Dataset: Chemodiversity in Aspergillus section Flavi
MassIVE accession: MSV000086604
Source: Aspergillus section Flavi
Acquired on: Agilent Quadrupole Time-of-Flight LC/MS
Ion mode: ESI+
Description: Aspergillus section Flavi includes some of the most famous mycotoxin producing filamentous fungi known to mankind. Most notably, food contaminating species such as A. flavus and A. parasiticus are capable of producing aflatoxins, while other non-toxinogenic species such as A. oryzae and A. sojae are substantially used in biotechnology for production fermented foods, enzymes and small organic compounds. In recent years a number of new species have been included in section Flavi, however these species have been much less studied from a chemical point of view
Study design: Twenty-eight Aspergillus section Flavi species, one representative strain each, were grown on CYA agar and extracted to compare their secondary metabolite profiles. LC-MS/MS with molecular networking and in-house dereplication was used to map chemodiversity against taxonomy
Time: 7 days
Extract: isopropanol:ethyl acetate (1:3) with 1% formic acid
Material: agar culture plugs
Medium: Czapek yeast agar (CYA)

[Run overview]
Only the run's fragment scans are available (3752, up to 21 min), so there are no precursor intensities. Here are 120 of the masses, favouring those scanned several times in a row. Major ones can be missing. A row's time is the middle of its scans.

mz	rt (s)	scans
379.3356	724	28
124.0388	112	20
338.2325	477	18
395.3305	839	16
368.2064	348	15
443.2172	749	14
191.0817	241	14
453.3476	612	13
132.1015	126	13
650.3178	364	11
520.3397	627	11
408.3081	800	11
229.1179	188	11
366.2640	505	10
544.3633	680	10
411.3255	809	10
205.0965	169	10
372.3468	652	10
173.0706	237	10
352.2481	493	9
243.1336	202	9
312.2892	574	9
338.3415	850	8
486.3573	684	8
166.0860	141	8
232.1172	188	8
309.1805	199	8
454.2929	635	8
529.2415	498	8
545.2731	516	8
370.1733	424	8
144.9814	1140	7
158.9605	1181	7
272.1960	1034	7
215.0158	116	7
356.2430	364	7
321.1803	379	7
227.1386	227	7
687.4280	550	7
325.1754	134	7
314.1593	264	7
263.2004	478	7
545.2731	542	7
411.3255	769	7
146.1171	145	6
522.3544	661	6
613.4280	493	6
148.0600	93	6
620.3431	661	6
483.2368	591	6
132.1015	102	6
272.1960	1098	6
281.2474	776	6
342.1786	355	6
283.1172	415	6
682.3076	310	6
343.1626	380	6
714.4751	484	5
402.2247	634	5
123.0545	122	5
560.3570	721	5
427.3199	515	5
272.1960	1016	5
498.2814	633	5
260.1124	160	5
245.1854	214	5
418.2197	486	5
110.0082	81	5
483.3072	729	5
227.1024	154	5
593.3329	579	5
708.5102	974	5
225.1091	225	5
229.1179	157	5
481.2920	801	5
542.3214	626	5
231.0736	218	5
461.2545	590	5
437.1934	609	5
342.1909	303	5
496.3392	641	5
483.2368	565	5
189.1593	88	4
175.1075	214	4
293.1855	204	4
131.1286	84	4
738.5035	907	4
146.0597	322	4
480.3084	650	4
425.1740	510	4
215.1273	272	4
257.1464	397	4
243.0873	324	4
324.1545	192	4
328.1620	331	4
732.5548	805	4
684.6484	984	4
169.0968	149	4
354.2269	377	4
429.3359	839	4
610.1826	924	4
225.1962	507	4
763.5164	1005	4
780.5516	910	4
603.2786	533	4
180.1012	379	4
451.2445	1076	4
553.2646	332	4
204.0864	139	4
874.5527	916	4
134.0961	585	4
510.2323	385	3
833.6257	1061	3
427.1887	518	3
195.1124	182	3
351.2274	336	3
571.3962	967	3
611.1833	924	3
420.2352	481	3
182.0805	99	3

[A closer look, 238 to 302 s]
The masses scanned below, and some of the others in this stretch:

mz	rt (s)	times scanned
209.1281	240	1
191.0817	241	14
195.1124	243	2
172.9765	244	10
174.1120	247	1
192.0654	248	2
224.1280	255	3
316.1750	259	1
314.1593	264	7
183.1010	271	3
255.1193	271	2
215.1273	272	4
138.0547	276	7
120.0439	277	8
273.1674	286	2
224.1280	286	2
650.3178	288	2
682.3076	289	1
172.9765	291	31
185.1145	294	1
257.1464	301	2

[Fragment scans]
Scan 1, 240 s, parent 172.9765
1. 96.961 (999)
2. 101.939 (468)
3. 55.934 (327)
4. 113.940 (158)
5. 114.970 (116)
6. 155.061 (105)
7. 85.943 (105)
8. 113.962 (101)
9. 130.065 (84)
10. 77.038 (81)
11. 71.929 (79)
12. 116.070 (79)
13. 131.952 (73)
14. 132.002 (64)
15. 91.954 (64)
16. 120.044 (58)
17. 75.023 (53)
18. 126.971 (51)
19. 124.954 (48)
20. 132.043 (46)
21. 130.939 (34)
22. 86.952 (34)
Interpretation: Reads as inorganic or metal-containing ion.

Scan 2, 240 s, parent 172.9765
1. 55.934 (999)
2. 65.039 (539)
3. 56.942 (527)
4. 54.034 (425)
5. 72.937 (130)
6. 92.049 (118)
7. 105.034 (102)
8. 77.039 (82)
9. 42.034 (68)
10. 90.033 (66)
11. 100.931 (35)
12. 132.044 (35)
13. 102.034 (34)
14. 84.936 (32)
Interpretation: Probably not a sample metabolite as such: iron adduct ion, FeC4H7NO3+.

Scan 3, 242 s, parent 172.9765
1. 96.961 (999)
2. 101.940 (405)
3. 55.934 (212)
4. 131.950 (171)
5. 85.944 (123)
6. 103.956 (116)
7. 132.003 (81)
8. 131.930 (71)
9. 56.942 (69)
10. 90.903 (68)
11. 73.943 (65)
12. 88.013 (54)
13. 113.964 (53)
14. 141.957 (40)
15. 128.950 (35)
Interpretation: Reads as inorganic or metal-containing ion.

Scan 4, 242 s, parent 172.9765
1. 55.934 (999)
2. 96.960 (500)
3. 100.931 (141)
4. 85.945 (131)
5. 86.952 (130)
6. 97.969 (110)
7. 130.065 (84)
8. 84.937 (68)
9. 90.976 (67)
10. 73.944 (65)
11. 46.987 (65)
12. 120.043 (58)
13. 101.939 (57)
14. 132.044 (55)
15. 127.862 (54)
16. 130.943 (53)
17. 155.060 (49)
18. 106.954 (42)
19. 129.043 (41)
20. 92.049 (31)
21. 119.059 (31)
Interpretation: Reads as inorganic or metal-containing ion.

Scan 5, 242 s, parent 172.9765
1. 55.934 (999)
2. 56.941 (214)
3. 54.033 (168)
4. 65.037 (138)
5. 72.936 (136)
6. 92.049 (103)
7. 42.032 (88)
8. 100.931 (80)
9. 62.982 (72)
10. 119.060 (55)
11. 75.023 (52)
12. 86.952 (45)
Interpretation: Probably not a sample metabolite as such: iron adduct ion, FeC4H7NO3+.

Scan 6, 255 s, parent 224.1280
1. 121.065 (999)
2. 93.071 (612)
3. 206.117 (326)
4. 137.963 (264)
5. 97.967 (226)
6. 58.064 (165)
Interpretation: The ion is C12H18NO3+.
Peaks: 58.064 = C3H8N+; 93.071 = C7H9+; 121.065 = C8H9O+; 206.117 = C12H16NO2+ loss of H2O

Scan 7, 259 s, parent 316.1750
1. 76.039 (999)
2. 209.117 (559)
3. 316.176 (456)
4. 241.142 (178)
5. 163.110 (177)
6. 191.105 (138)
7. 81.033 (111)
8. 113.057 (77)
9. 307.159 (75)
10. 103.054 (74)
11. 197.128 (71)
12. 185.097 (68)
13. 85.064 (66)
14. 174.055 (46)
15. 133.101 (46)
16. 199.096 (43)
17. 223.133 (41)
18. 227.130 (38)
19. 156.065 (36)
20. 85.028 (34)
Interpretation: Ion formula probably C15H26NO6+.
Peaks: 76.039 = C2H6NO2+; 81.033 = C5H5O+; 85.064 = C5H9O+; 103.054 = C8H7+; 133.101 = C10H13+; 185.097 = C13H13O+; 191.105 = C12H15O2+; 199.096 = C10H15O4+; 209.117 = C12H17O3+; 223.133 = C13H19O3+ loss of C2H7NO3; 241.142 = C13H21O4+ loss of C2H5NO2; 316.176 = precursor

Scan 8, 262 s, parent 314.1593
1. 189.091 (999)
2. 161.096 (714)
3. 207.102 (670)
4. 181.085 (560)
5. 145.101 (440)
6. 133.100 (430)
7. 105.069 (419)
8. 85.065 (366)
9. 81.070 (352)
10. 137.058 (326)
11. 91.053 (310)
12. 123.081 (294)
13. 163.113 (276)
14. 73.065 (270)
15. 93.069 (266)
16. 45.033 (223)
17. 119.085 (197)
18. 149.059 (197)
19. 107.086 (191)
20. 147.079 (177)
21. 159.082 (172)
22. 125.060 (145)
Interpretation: Ion formula probably C15H24NO6+.
Peaks: 45.033 = C2H5O+; 73.065 = C4H9O+; 81.070 = C6H9+; 85.065 = C5H9O+; 93.069 = C7H9+; 105.069 = C8H9+; 107.086 = C8H11+; 119.085 = C9H11+; 123.081 = C8H11O+; 125.060 = C7H9O2+; 133.100 = C10H13+; 137.058 = C8H9O2+; 145.101 = C11H13+; 149.059 = C9H9O2+; 161.096 = C11H13O+; 181.085 = C10H13O3+; 189.091 = C12H13O2+; 207.102 = C12H15O3+

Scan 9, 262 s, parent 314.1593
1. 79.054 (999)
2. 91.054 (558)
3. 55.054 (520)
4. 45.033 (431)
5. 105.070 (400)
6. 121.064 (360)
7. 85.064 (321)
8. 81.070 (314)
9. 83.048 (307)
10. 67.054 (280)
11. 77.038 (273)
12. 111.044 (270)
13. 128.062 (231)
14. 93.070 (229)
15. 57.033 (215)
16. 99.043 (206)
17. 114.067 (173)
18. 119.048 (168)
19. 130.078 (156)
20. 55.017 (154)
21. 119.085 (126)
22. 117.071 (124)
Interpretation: The ion is C15H24NO6+.
Candidates for C15H20O6 [M+NH4]+, with the chance of each: 0.25 Phomopsolid B, CC=C(C)C(=O)OC1C=CC(=O)OC1C=CC(O)C(C)O; 0.75 other
Peaks: 45.033 = C2H5O+; 55.054 = C4H7+; 57.033 = C3H5O+; 67.054 = C5H7+; 77.038 = C6H5+; 79.054 = C6H7+; 81.070 = C6H9+; 83.048 = C5H7O+; 85.064 = C5H9O+; 91.054 = C7H7+; 93.070 = C7H9+; 99.043 = C5H7O2+; 105.070 = C8H9+; 111.044 = C6H7O2+; 119.048 = C8H7O+; 119.085 = C9H11+; 121.064 = C8H9O+; 128.062 = C10H8+•; 130.078 = C10H10+•

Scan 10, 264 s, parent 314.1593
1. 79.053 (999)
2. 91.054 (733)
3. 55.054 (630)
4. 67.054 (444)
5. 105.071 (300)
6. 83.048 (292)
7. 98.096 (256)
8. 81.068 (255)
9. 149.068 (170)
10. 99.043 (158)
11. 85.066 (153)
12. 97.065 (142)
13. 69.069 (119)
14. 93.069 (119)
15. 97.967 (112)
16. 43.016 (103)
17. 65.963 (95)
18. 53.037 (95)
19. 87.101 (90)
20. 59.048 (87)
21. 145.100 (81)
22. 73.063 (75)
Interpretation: The ion is C15H24NO6+.
Peaks: 55.054 = C4H7+; 67.054 = C5H7+; 69.069 = C5H9+; 79.053 = C6H7+; 83.048 = C5H7O+; 91.054 = C7H7+; 93.069 = C7H9+; 97.065 = C6H9O+; 99.043 = C5H7O2+

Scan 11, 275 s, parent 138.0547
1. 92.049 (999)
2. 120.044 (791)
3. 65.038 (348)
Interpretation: The ion is C7H8NO2+. Class: Benzene and substituted derivatives.
Peaks: 65.038 = C5H5+ loss of C2H3NO2; 92.049 = C6H6N+ loss of CH2O2; 120.044 = C7H6NO+ loss of H2O

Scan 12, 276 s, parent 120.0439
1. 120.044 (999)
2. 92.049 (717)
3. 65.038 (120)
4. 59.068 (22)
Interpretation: The ion is C7H6NO+.
Peaks: 65.038 = C5H5+ loss of C2HNO; 92.049 = C6H6N+ loss of CO; 120.044 = precursor

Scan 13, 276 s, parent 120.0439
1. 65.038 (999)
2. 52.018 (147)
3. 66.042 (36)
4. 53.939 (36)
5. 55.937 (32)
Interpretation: Likely formula C7H5NO ([M+H]+, ion C7H6NO+).
Candidates for C7H5NO [M+H]+, with the chance of each: 0.16 Benzoxazole, c1ccc2ocnc2c1; 0.07 2-Hydroxybenzonitrile, N#Cc1ccccc1O; 0.04 Benzisoxazole, c1ccc2oncc2c1; 0.04 3-Cyanophenol, N#Cc1cccc(O)c1; 0.69 other
Peaks: 52.018 = C3H2N+ loss of C4H4O; 65.038 = C5H5+ loss of C2HNO

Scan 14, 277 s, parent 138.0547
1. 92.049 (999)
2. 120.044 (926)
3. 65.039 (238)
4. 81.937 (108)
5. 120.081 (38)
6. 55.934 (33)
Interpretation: The ion is C7H8NO2+. Class: Benzene and substituted derivatives.
Peaks: 65.039 = C5H5+ loss of C2H3NO2; 92.049 = C6H6N+ loss of CH2O2; 120.044 = C7H6NO+ loss of H2O

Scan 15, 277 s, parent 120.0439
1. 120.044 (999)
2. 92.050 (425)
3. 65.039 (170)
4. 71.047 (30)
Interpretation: Likely formula C7H5NO ([M+H]+, ion C7H6NO+).
Peaks: 65.039 = C5H5+ loss of C2HNO; 92.050 = C6H6N+ loss of CO; 120.044 = precursor

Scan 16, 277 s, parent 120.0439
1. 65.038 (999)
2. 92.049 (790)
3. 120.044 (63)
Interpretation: Ion formula probably C7H6NO+.
Peaks: 65.038 = C5H5+ loss of C2HNO; 92.049 = C6H6N+ loss of CO; 120.044 = precursor

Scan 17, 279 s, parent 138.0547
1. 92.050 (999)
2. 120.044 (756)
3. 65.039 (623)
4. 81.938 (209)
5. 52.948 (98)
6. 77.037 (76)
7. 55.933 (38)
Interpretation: The ion is C7H8NO2+. Class: Benzene and substituted derivatives.
Peaks: 65.039 = C5H5+ loss of C2H3NO2; 92.050 = C6H6N+ loss of CH2O2; 120.044 = C7H6NO+ loss of H2O

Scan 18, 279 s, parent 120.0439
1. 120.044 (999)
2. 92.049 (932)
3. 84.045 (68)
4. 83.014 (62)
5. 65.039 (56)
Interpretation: Likely formula C7H5NO ([M+H]+, ion C7H6NO+).
Candidates for C7H5NO [M+H]+, with the chance of each: 0.47 2-Hydroxybenzonitrile, N#Cc1ccccc1O; 0.24 4-Hydroxybenzonitrile, N#Cc1ccc(O)cc1; 0.06 Benzisoxazole, c1ccc2oncc2c1; 0.23 other
Peaks: 65.039 = C5H5+ loss of C2HNO; 92.049 = C6H6N+ loss of CO; 120.044 = precursor

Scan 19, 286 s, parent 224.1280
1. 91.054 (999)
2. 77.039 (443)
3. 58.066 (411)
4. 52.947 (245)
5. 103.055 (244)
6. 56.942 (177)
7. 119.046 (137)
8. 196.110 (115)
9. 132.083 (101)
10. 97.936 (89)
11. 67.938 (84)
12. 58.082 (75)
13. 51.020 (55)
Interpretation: The ion is C12H18NO3+.
Peaks: 58.066 = C3H8N+; 77.039 = C6H5+; 91.054 = C7H7+

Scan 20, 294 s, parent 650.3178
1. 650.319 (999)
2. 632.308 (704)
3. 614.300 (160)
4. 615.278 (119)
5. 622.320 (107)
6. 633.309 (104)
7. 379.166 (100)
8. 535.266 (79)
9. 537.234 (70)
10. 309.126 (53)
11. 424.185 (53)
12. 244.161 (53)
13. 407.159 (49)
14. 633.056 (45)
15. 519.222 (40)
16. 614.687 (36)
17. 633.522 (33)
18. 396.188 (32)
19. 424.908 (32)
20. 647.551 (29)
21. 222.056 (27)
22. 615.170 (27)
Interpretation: Ion formula probably C35H40N9O4+.
Peaks: 309.126 = C23H17O+; 396.188 = C18H22N9O2+; 407.159 = C24H19N6O+; 519.222 = C29H27N8O2+; 537.234 = C29H29N8O3+; 614.300 = C35H36N9O2+ loss of 2 H2O; 615.278 = C35H35N8O3+ loss of H2O + NH3; 622.320 = C34H40N9O3+ loss of CO; 632.308 = C35H38N9O3+ loss of H2O; 650.319 = precursor

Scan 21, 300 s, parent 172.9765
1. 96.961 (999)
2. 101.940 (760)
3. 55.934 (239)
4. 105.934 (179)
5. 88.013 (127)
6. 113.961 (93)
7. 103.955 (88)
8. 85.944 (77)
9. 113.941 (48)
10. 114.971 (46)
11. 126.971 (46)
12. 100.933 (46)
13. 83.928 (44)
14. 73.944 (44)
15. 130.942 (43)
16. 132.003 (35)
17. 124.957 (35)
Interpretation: Reads as inorganic or metal-containing ion.

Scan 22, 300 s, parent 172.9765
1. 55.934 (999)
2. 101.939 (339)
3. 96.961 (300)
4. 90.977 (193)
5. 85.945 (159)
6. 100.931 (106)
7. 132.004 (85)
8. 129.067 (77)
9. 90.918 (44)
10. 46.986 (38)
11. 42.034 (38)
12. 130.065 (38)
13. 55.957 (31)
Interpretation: Reads as inorganic or metal-containing ion.

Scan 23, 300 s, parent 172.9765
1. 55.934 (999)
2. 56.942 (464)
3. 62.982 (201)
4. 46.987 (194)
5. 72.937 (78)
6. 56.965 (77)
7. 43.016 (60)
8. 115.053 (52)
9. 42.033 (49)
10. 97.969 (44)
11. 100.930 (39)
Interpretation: Reads as inorganic or metal-containing ion.

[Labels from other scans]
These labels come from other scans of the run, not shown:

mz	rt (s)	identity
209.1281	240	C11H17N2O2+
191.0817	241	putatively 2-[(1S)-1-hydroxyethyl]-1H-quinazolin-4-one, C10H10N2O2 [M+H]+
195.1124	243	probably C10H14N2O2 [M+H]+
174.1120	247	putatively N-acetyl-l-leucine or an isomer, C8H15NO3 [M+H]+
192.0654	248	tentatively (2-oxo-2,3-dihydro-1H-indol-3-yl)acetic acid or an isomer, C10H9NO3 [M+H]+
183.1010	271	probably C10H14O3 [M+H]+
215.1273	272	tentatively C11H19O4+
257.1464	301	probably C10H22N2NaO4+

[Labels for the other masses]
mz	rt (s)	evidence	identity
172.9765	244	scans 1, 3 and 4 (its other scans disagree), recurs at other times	probably an inorganic or metal-containing ion (perhaps background, or a peak's tail)
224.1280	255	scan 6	C12H18NO3+
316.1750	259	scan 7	tentatively C15H26NO6+
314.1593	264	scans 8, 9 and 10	tentatively C15H24NO6+
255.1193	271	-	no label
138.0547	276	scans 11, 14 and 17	C7H8NO2+
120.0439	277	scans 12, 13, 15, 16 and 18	probably C7H5NO [M+H]+
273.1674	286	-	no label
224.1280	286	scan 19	C12H18NO3+
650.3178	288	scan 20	tentatively C35H40N9O4+
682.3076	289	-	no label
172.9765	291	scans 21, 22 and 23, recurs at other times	probably an inorganic or metal-containing ion (perhaps background, or a peak's tail)
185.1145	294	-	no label